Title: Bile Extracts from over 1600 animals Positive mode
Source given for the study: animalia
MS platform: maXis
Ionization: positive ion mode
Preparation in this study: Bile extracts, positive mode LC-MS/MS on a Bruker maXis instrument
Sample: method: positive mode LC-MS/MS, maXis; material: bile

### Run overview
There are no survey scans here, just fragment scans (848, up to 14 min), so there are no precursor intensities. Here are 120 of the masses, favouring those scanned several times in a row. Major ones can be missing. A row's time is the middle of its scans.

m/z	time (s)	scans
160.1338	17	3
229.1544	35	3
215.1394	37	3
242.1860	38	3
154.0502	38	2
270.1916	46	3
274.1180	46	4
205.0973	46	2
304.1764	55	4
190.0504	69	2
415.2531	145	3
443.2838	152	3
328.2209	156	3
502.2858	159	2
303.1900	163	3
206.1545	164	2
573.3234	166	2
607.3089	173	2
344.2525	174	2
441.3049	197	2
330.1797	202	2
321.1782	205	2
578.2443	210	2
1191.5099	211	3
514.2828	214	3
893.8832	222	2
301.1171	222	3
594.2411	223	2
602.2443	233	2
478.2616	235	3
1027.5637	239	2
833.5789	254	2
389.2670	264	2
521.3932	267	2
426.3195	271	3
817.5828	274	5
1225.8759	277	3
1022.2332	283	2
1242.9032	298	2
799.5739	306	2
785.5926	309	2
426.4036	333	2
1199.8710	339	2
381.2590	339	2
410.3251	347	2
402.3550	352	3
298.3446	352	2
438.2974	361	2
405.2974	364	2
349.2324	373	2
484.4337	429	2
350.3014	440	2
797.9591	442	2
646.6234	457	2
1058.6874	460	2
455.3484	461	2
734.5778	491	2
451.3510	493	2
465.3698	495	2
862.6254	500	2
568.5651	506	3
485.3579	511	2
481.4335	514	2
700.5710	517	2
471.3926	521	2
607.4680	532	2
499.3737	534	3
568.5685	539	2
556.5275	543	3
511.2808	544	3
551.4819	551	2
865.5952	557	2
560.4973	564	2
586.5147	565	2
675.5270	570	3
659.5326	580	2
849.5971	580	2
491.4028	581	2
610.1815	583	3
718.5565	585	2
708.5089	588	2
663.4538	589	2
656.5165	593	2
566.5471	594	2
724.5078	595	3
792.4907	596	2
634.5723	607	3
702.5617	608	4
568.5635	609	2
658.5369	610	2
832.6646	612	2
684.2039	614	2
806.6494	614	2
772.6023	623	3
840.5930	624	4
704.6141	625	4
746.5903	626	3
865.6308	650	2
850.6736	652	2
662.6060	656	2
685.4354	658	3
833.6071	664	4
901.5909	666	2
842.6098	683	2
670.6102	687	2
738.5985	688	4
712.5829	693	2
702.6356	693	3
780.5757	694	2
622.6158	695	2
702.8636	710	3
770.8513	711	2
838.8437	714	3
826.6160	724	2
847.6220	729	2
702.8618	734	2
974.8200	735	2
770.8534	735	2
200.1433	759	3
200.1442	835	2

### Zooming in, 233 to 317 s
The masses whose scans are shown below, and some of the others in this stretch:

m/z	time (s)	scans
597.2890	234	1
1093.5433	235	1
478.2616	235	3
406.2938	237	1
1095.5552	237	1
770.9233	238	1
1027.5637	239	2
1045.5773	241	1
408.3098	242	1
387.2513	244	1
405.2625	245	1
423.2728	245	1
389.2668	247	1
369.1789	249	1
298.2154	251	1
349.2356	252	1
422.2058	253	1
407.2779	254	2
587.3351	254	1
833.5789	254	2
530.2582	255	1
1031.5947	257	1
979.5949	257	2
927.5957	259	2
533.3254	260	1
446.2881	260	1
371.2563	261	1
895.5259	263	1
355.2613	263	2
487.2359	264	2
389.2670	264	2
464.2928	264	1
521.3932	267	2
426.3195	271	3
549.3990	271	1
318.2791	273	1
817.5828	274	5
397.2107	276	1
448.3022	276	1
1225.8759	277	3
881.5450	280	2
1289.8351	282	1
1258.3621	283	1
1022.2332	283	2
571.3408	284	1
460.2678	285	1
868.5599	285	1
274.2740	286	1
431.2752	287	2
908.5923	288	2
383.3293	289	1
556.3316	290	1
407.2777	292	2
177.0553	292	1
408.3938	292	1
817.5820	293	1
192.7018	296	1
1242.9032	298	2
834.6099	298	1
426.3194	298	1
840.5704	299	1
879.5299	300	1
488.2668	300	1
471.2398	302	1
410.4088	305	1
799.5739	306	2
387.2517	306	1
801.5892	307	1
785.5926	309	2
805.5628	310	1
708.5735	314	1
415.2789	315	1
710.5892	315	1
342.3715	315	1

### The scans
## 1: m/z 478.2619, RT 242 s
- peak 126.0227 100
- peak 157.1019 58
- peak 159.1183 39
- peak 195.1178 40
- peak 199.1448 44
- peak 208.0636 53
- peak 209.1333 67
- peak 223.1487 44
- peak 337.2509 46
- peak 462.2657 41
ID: Ion C26H40NO5S+, likely [M+H-2H2O]+ of C26H43NO7S; structure open.
Assigned peaks: 337.2509 = C24H33O+; 223.1487 = C17H19+; 209.1333 = C16H17+; 208.0636 = C7H14NO4S+; 195.1178 = C15H15+; 159.1183 = C12H15+; 157.1019 = C12H13+; 126.0227 = C2H8NO3S+

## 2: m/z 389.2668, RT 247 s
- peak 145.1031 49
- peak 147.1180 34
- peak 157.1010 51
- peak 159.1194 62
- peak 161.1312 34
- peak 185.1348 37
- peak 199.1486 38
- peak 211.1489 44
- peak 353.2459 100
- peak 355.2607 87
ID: The ion is C24H37O4+.
Chance of each structure: 3,12-Diketocholanic acid, CC(CCC(=O)O)C1CCC2C3CCC4CC(=O)CCC4(C)C3CC(=O)C12C as [M+H]+, p=0.27; CC(CCC(=O)O)C1CCC2C3C(=O)C(O)C4CC(O)CCC4(C)C3CCC12C as [M+H-H2O]+, p=0.06; 7-Ketodeoxycholic acid, CC(CCC(=O)O)C1CCC2C3C(=O)CC4CC(O)CCC4(C)C3CC(O)C12C as [M+H-H2O]+, p=0.04; 3,7-Diketocholanic acid, CC(CCC(=O)O)C1CCC2C3C(=O)CC4CC(=O)CCC4(C)C3CCC12C as [M+H]+, p=0.03; CC(CCC(=O)O)C1CCC2C3C(=O)CC4CC(O)CCC4(C)C3C(O)CC12C as [M+H-H2O]+, p=0.03; not listed, p=0.57
Assigned peaks: 353.2459 = C24H33O2+ (loss of 2 H2O); 211.1489 = C16H19+; 199.1486 = C15H19+; 161.1312 = C12H17+; 157.1010 = C12H13+; 147.1180 = C11H15+

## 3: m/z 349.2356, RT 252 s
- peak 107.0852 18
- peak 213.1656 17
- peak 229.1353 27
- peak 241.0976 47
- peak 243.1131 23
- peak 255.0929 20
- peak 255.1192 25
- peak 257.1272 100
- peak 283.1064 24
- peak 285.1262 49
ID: Tentative composition C21H33O4+. Some main peaks are unassigned, so the spectrum may be mixed.

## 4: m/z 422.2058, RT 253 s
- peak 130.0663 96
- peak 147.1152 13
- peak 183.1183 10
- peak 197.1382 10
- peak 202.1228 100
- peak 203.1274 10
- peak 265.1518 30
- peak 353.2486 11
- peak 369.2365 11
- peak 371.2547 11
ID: Ion C24H28N3O4+, likely [M+H]+ of C24H27N3O4; structure open.
Assigned peaks: 202.1228 = C13H16NO+; 183.1183 = C14H15+; 130.0663 = C9H8N+

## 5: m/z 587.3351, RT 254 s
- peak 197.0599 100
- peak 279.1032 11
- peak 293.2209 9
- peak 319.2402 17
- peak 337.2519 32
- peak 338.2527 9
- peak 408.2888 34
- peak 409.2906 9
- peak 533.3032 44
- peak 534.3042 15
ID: Precursor loses 3 H2O to 533.3032. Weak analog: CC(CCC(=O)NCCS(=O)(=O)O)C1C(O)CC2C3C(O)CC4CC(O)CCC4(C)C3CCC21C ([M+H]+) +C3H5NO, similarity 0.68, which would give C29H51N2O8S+.

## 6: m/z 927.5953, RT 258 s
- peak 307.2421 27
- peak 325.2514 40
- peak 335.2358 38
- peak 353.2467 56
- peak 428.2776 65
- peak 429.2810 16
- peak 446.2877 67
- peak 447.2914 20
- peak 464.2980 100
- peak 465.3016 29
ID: Tentative composition C52H83N2O12+.
Assigned peaks: 428.2776 = C26H38NO4+; 307.2421 = C23H31+

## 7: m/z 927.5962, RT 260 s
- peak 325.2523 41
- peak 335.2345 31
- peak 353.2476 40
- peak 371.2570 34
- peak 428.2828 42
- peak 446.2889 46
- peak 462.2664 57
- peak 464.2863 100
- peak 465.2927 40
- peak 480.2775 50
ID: Tentative composition C52H83N2O12+. This scan alone may not settle the call.
Assigned peaks: 464.2863 = C22H42NO9+; 446.2889 = C26H40NO5+; 353.2476 = C24H33O2+; 325.2523 = C23H33O+

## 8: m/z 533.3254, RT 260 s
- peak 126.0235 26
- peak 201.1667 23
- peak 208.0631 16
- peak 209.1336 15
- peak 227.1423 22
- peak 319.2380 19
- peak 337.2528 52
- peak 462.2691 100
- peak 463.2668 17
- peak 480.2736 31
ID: Ion C26H49N2O7S+, likely [M+NH4]+ of C26H45NO7S; structure open.
Chance of each structure for C26H45NO7S [M+NH4]+: CC(CCC(=O)NCCS(=O)(=O)O)C1CCC2C3(O)CCC4CC(O)CCC4(C)C3CC(O)C12C, p=0.10; Taurocholic acid, CC(CCC(=O)NCCS(=O)(=O)O)C1CCC2C3C(O)CC4CC(O)CCC4(C)C3CC(O)C12C, p=0.07; CC(CC(O)C(=O)NCCS(=O)(=O)O)C1CCC2C3C(O)CC4CC(O)CCC4(C)C3CCC12C, p=0.06; CC(CCC(=O)NCCS(=O)(=O)O)C1CCC2C3CC(O)C4CC(O)CCC4(C)C3CC(O)C12C, p=0.04; not listed, p=0.73
Assigned peaks: 463.2668 = C25H39N2O4S+; 462.2691 = C26H40NO4S+; 319.2380 = C19H31N2O2+; 227.1423 = C16H19O+; 208.0631 = C7H14NO4S+; 201.1667 = C12H25S+; 126.0235 = C2H8NO3S+

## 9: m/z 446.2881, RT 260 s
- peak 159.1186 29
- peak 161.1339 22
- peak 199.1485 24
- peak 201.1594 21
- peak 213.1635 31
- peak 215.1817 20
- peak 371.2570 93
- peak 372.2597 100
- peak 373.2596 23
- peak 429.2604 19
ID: The ion is C26H40NO5+. This scan alone may not settle the call.

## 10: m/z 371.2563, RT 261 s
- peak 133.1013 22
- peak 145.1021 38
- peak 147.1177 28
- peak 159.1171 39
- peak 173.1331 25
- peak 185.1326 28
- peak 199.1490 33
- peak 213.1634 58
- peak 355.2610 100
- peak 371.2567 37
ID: The ion is C24H35O3+.
Assigned peaks: 371.2567 = C24H35O3+ (precursor); 213.1634 = C16H21+; 199.1490 = C15H19+; 185.1326 = C14H17+; 173.1331 = C13H17+; 159.1171 = C12H15+; 147.1177 = C11H15+; 145.1021 = C11H13+; 133.1013 = C10H13+

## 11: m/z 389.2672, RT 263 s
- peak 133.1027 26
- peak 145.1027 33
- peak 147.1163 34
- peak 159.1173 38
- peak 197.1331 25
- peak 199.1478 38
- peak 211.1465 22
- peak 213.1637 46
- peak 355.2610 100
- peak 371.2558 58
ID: The ion is C24H37O4+.
Assigned peaks: 371.2558 = C24H35O3+ (loss of H2O); 213.1637 = C16H21+; 211.1465 = C16H19+; 199.1478 = C15H19+; 197.1331 = C15H17+; 159.1173 = C12H15+; 147.1163 = C11H15+; 145.1027 = C11H13+; 133.1027 = C10H13+

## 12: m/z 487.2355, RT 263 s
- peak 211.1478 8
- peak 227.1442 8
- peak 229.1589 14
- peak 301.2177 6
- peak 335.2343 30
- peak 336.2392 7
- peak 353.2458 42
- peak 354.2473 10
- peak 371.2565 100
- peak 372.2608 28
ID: Ion C24H39O8S+, likely [M+H]+ of C24H38O8S; structure open. Some main peaks are unassigned, so the spectrum may be mixed.

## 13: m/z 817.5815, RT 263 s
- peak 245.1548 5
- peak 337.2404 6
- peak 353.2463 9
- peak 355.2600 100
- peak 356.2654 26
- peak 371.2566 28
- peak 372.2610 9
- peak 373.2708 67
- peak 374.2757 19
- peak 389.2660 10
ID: The ion is C48H81O10+.

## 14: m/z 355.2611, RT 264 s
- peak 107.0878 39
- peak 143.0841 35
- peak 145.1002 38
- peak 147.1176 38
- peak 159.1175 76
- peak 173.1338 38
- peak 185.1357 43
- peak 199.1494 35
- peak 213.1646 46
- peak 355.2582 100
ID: Small ions: 159.1175 C12H15+, 147.1176 C11H15+.

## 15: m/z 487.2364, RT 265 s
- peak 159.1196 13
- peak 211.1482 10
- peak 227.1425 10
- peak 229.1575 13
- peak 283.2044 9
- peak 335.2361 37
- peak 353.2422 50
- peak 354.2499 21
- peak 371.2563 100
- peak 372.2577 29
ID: Tentative composition C24H39O8S+. Some main peaks are unassigned, so the spectrum may be mixed.

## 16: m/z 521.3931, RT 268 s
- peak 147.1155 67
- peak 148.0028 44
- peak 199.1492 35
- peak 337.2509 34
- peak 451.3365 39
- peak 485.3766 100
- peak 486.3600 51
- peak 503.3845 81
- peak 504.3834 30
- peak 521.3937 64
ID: Tentatively Lys-CDCA, CC(CCC(=O)NC(CCCCN)C(=O)O)C1CCC2C3C(O)CC4CC(O)CCC4(C)C3CCC12C or a related isomer (C30H52N2O5, [M+H]+).
Chance of each structure for C30H52N2O5 [M+H]+: Lys-CDCA, CC(CCC(=O)NC(CCCCN)C(=O)O)C1CCC2C3C(O)CC4CC(O)CCC4(C)C3CCC12C, p=0.14; CC(CCC(=O)NCCCCC(N)C(=O)O)C1CCC2C3C(O)CC4CC(O)CCC4(C)C3CCC12C (in silico), p=0.07; Lys-DCA, CC(CCC(=O)NC(CCCCN)C(=O)O)C1CCC2C3CCC4CC(O)CCC4(C)C3CC(O)C12C, p=0.06; CC(CCC(=O)NCCCCC(N)C(=O)O)C1CCC2C3CC(O)C4CC(O)CCC4(C)C3CCC12C (in silico), p=0.03; not listed, p=0.70
Assigned peaks: 521.3937 = C30H53N2O5+ (precursor); 503.3845 = C30H51N2O4+ (loss of H2O); 486.3600 = C30H48NO4+ (loss of H2O + NH3); 485.3766 = C30H49N2O3+ (loss of 2 H2O); 337.2509 = C19H33N2O3+; 199.1492 = C15H19+; 147.1155 = C11H15+

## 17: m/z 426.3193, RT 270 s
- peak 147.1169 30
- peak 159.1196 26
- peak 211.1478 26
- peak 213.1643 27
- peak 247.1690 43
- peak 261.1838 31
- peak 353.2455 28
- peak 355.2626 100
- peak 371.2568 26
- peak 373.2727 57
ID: Likely cholic acid, CC(CCC(=O)O)C1CCC2C3C(O)CC4CC(O)CCC4(C)C3CC(O)C12C or a close isomer (C24H40O5, [M+NH4]+).
Chance of each structure for C24H40O5 [M+NH4]+: CC(CCC(=O)O)C1C(O)CC2C3C(O)CC4CCCCC4(C)C3CC(O)C21C, p=0.04; cholic acid, CC(CCC(=O)O)C1CCC2C3C(O)CC4CC(O)CCC4(C)C3CC(O)C12C, p=0.04; CC(CCC(=O)O)C1CC(O)C2C3CCC4CC(O)CCC4(C)C3C(O)CC12C, p=0.04; not listed, p=0.88
Assigned peaks: 373.2727 = C24H37O3+ (loss of 2 H2O + NH3); 355.2626 = C24H35O2+; 213.1643 = C16H21+; 211.1478 = C16H19+; 147.1169 = C11H15+

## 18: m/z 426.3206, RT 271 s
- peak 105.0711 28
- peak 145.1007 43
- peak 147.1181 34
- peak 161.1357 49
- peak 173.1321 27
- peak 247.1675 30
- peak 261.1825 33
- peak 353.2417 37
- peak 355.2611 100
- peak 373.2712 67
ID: Tentatively cholic acid, CC(CCC(=O)O)C1CCC2C3C(O)CC4CC(O)CCC4(C)C3CC(O)C12C or a related isomer (C24H40O5, [M+NH4]+).

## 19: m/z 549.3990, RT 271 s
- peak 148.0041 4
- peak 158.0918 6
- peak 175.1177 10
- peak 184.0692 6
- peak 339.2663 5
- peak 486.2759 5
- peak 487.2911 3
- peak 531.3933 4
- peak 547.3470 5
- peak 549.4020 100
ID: Precursor loses H2O to 531.3933.

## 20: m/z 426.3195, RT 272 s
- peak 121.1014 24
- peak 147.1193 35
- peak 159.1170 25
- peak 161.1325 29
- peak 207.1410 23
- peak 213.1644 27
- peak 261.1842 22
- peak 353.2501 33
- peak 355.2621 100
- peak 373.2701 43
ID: Tentatively cholic acid, CC(CCC(=O)O)C1CCC2C3C(O)CC4CC(O)CCC4(C)C3CC(O)C12C or a related isomer (C24H40O5, [M+NH4]+).

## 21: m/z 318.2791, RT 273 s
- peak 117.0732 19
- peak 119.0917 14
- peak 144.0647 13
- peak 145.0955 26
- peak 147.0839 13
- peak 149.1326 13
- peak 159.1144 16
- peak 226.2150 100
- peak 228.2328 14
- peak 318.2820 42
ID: Tentative composition C21H36NO+.

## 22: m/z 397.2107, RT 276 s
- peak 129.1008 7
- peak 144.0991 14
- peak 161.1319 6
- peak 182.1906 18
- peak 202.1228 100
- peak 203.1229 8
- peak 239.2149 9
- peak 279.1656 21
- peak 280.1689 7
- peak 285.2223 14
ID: Tentative composition C23H29N2O4+.
Assigned peaks: 285.2223 = C20H29O+; 202.1228 = C13H16NO+; 161.1319 = C12H17+

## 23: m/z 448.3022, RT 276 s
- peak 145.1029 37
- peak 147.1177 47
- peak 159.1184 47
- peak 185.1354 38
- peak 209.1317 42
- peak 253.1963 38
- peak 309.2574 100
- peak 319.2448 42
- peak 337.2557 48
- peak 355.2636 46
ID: Tentative composition C24H43NNaO5+. This ion alone may not settle the call.
Assigned peaks: 159.1184 = C12H15+; 147.1177 = C11H15+

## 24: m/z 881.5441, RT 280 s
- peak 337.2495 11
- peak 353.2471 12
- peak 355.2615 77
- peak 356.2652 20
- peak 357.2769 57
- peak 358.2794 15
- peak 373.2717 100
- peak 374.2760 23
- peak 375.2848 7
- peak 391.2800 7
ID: Tentative composition C49H78NaO12+. This ion alone may not settle the call.
Assigned peaks: 391.2800 = C22H40NaO4+; 375.2848 = C22H40NaO3+; 337.2495 = C22H34NaO+

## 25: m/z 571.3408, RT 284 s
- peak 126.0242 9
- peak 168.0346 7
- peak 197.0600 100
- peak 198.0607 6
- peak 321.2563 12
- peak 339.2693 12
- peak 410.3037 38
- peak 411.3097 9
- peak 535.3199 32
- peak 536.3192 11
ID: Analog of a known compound (CC(CCC(=O)NCC(=O)NCCS(=O)(=O)O)C1CCC2C3CCC4CC(O)CCC4(C)C3CC(O)C12C); mass difference +14.0157, +CH2. Ion C29H51N2O7S+, neutral C29H50N2O7S. Reads as one more CH2 (methylated form or homolog). Treat the relationship as a lead only.
Assigned peaks: 535.3199 = C29H47N2O5S+ (loss of 2 H2O); 410.3037 = C27H40NO2+

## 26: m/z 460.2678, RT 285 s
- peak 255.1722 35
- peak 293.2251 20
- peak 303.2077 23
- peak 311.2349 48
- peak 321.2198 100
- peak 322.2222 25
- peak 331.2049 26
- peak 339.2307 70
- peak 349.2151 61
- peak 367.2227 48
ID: Ion C26H38NO6+, likely [M+H]+ of C26H37NO6; structure open.
Chance of each structure for C26H37NO6 [M+H]+: Glycodehydrocholic acid, CC(CCC(=O)NCC(=O)O)C1CCC2C3C(=O)CC4CC(=O)CCC4(C)C3CC(=O)C12C, p=0.48; CC(CCC(=O)NCC(=O)O)C1CCC2C3CC(=O)C4CC(=O)CCC4(C)C3CC(=O)C12C (in silico), p=0.03; not listed, p=0.49
Assigned peaks: 349.2151 = C24H29O2+; 339.2307 = C23H31O2+; 331.2049 = C24H27O+; 321.2198 = C23H29O+; 311.2349 = C22H31O+; 293.2251 = C22H29+; 255.1722 = C18H23O+

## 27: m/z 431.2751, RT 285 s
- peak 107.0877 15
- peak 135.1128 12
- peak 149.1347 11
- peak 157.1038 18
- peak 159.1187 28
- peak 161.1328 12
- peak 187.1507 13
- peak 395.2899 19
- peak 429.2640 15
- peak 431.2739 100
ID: Tentative composition C24H40NaO5+.

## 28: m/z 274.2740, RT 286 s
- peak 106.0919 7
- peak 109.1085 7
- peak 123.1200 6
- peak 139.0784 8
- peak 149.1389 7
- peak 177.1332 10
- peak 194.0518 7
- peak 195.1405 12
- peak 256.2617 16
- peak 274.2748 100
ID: Tentative composition C16H36NO2+.

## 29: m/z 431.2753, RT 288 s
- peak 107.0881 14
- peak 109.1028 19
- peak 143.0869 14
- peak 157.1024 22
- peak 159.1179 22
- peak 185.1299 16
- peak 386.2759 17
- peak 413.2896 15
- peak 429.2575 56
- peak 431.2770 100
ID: Tentative composition C24H40NaO5+. This scan alone may not settle the call.

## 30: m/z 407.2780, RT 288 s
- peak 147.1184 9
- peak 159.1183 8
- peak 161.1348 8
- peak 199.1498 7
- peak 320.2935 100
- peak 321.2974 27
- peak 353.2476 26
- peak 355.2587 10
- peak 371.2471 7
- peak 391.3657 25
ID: The ion is C24H39O5+. Some main peaks are unassigned, so the spectrum may be mixed.

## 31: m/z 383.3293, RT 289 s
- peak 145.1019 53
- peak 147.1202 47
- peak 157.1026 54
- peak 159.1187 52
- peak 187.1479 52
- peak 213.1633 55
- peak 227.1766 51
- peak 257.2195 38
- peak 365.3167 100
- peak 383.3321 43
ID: The ion is C27H43O+.
Chance of each structure for C27H42O [M+H]+: 7-dehydrodesmosterol, CC(C)=CCCC(C)C1CCC2C3=CC=C4CC(O)CCC4(C)C3CCC21C, p=0.27; C=C(C)CC=CC(C)C1CCC2C3CC=C4CC(O)CCC4(C)C3CCC12C, p=0.08; 5,7,22-Cholestatrien-3beta-ol, CC(C)CC=CC(C)C1CCC2C3=CC=C4CC(O)CCC4(C)C3CCC21C, p=0.06; not listed, p=0.59
Assigned peaks: 383.3321 = C27H43O+ (precursor); 213.1633 = C16H21+; 187.1479 = C14H19+; 157.1026 = C12H13+; 145.1019 = C11H13+

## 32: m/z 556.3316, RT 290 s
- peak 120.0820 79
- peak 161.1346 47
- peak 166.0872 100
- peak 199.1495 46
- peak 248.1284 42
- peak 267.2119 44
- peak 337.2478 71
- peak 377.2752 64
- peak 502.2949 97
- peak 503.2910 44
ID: Tentatively CC(CCC(O)C(C)C(=O)NCCS(=O)(=O)O)C1CCC2C3C(O)CC4CC(O)CCC4(C)C3CC(O)C12C or a related isomer (C29H51NO8S, [M+H-H2O]+). Class: Steroids and steroid derivatives. This scan alone may not settle the call.
Assigned peaks: 248.1284 = C14H18NO3+; 199.1495 = C15H19+; 166.0872 = C9H12NO2+; 161.1346 = C9H21S+; 120.0820 = C8H10N+

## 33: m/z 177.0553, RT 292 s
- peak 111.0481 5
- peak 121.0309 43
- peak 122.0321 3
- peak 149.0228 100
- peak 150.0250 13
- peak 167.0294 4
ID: [M+H-H2O]+ of C10H10O4; best candidate, uncertain: Monoethyl phthalate, CCOC(=O)c1ccccc1C(=O)O. This scan alone may not settle the call.
Chance of each structure for C10H10O4 [M+H-H2O]+: Monoethyl phthalate, CCOC(=O)c1ccccc1C(=O)O, p=0.52; not listed, p=0.48
Assigned peaks: 149.0228 = C8H5O3+ (loss of C2H4)

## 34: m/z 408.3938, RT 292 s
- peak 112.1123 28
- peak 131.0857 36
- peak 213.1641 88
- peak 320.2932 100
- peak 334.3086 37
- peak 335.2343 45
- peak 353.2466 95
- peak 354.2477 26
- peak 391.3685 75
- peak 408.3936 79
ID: Precursor loses NH3 to 391.3685. Small ions: 131.0857 C10H11+, 112.1123 C7H14N+.

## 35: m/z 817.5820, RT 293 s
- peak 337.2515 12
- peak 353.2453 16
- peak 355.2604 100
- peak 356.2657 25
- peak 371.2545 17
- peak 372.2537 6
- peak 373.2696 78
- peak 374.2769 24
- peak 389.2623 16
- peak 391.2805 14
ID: The ion is C48H81O10+.

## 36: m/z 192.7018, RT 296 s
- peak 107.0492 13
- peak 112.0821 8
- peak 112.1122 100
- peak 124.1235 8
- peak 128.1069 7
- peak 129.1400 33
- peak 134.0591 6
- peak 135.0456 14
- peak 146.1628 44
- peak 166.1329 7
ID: No confident match or formula.

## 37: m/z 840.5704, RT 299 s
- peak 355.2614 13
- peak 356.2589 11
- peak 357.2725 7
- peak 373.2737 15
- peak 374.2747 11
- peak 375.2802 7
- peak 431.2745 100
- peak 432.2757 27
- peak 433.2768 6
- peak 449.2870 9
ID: Tentative composition C48H80NaO10+. What was isolated is the M+1 isotope of that ion.

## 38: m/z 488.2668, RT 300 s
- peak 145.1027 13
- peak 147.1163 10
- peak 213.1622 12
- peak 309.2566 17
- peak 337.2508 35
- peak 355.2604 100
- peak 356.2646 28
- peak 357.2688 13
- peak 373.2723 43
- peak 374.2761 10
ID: Ion C24H42NO7S+, likely [M+NH4]+ of C24H38O7S; structure open. Some main peaks are unassigned, so the spectrum may be mixed.

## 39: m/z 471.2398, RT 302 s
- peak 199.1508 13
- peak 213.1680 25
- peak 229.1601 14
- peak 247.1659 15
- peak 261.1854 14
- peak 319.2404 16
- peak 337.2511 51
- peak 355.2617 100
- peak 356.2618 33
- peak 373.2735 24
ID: Comes out with scan 38, and together they fit one molecule, C24H38O7S, as [M+NH4]+ there and [M+H]+ here. The ion is then C24H39O7S+.

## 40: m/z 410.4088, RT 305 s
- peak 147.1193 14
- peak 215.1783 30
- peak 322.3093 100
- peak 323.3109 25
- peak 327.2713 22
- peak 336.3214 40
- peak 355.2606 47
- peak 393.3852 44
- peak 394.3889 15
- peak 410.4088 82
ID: Likely the lipid FA 18:1 amide of spermidine (C25H51N3O, [M+H]+).
Assigned peaks: 410.4088 = C25H52N3O+ (precursor); 393.3852 = C25H49N2O+ (loss of NH3); 322.3093 = C21H40NO+ (loss of C4H12N2); 215.1783 = C16H23+

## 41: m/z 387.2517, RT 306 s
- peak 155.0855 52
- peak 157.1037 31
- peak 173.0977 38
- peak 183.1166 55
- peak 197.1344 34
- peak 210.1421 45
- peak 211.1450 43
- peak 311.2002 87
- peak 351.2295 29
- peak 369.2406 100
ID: The ion is C24H35O4+. Class: Steroids and steroid derivatives.
Chance of each structure: 12alpha-hydroxy-3-oxochola-4,6-dien-24-oate, CC(CCC(=O)O)C1CCC2C3C=CC4=CC(=O)CCC4(C)C3CC(O)C12C as [M+H]+, p=0.30; 7alpha,12alpha-dihydroxy-3-oxochol-4-en-24-oate, CC(CCC(=O)O)C1CCC2C3C(O)CC4=CC(=O)CCC4(C)C3CC(O)C12C as [M+H-H2O]+, p=0.05; not listed, p=0.65
Assigned peaks: 369.2406 = C24H33O3+ (loss of H2O); 351.2295 = C24H31O2+ (loss of 2 H2O); 311.2002 = C21H27O2+ (loss of C3H8O2); 197.1344 = C15H17+; 183.1166 = C14H15+; 173.0977 = C12H13O+; 155.0855 = C12H11+

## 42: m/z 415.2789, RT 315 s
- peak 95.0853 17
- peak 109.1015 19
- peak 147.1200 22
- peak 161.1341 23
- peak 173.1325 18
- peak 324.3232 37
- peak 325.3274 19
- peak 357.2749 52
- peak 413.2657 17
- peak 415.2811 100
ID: Tentative composition C24H40NaO4+. Class: Steroids and steroid derivatives.
Chance of each structure for C24H40O4 [M+Na]+: Deoxycholic acid, CC(CCC(=O)O)C1CCC2C3CCC4CC(O)CCC4(C)C3CC(O)C12C, p=0.07; ChenoDeoxyCholic acid, CC(CCC(=O)O)C1CCC2C3C(O)CC4CC(O)CCC4(C)C3CCC12C, p=0.03; not listed, p=0.90
Assigned peaks: 415.2811 = C24H40NaO4+ (precursor); 357.2749 = C22H38NaO2+ (loss of C2H2O2); 173.1325 = C13H17+; 161.1341 = C12H17+; 109.1015 = C8H13+; 95.0853 = C7H11+

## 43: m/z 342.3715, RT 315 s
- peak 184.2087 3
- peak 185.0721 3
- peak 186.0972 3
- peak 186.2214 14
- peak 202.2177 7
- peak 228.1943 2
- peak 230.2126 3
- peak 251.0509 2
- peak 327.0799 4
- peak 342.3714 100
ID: Unassigned.

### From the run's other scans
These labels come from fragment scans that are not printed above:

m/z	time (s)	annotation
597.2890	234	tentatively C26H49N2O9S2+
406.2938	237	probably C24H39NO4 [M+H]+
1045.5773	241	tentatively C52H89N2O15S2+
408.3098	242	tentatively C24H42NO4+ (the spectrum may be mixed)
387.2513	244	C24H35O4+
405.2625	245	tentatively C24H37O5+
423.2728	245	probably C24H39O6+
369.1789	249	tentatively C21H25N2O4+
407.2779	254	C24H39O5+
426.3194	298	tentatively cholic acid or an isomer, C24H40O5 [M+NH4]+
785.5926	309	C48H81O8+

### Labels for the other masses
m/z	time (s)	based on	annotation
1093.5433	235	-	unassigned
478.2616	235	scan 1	probably C26H43NO7S [M+H-2H2O]+
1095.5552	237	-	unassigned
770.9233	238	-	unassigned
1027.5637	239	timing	probably [2M+H]+ of the molecule that gives 478.2616 (C26H43NO7S)
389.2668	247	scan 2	C24H37O4+
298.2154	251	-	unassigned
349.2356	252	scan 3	tentatively C21H33O4+ (the spectrum may be mixed)
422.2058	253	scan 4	probably C24H27N3O4 [M+H]+
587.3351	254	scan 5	unassigned
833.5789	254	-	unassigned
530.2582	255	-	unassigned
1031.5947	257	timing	probably [2M+H]+ of the molecule that gives 533.3254 (C26H45NO7S)
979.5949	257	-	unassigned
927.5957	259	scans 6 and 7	tentatively C52H83N2O12+
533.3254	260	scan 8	probably C26H45NO7S [M+NH4]+
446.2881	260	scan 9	probably C26H40NO5+
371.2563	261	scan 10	C24H35O3+
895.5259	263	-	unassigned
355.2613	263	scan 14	unassigned
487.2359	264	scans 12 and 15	probably C24H38O8S [M+H]+ (the spectrum may be mixed)
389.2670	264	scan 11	C24H37O4+
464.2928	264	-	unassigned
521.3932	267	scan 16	tentatively Lys-CDCA or an isomer, C30H52N2O5 [M+H]+
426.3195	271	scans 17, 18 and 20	likely cholic acid or an isomer, C24H40O5 [M+NH4]+
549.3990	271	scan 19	unassigned
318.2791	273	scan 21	tentatively C21H36NO+
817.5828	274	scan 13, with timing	probably [2M+H]+ of the molecule that gives 426.3195 (likely cholic acid or an isomer)
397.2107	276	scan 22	tentatively C23H29N2O4+
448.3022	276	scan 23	tentatively C24H43NNaO5+
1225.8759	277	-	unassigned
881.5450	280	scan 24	tentatively C49H78NaO12+
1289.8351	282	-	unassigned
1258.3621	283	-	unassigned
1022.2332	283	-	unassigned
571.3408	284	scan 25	C29H51N2O7S+
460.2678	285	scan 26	probably C26H37NO6 [M+H]+
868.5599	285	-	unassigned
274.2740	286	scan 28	tentatively C16H36NO2+
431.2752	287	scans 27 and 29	tentatively C24H40NaO5+
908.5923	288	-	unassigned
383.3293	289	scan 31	C27H43O+
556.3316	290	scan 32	tentatively CC(CCC(O)C(C)C(=O)NCCS(=O)(=O)O)C1CCC2C3C(O)CC4CC(O)CCC4(C)C3CC(O)C12C or an isomer, C29H51NO8S [M+H-H2O]+
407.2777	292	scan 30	probably C24H39O5+ (the spectrum may be mixed)
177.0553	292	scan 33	tentatively Monoethyl phthalate, C10H10O4 [M+H-H2O]+, usually a lab contaminant
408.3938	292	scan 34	unassigned
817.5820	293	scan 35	probably C48H81O10+
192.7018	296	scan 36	unassigned
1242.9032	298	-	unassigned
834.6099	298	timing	probably [2M+NH4]+ of the molecule that gives 426.3194 (tentatively cholic acid or an isomer)
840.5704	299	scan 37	perhaps an isotope peak of C48H80NaO10+
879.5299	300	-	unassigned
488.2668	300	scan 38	probably C24H38O7S [M+NH4]+ (the spectrum may be mixed)
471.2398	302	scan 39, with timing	probably [M+H]+ of the molecule that gives 488.2668 (C24H38O7S)
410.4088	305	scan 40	likely FA 18:1 amide of spermidine, C25H51N3O [M+H]+
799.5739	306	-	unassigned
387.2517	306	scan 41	C24H35O4+
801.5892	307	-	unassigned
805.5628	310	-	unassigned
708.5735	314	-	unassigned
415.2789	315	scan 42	tentatively C24H40NaO4+
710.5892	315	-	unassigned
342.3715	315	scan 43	unassigned

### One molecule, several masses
- At 235 s, 2 masses probably come from one molecule, C26H43NO7S: 478.2616 [M+H-2H2O]+ and 1027.5637 [2M+H]+.
- At 260 s, 2 masses probably come from one molecule, C26H45NO7S: 533.3254 [M+NH4]+ and 1031.5947 [2M+H]+.
- At 271 s, 2 masses probably come from one molecule, likely cholic acid or an isomer (C24H40O5): 426.3195 [M+NH4]+ and 817.5828 [2M+H]+.
- At 298 s, 2 masses probably come from one molecule, tentatively cholic acid or an isomer (C24H40O5): 426.3194 [M+NH4]+ and 834.6099 [2M+NH4]+.
- At 300 s, 2 masses probably come from one molecule, C24H38O7S: 488.2668 [M+NH4]+ and 471.2398 [M+H]+.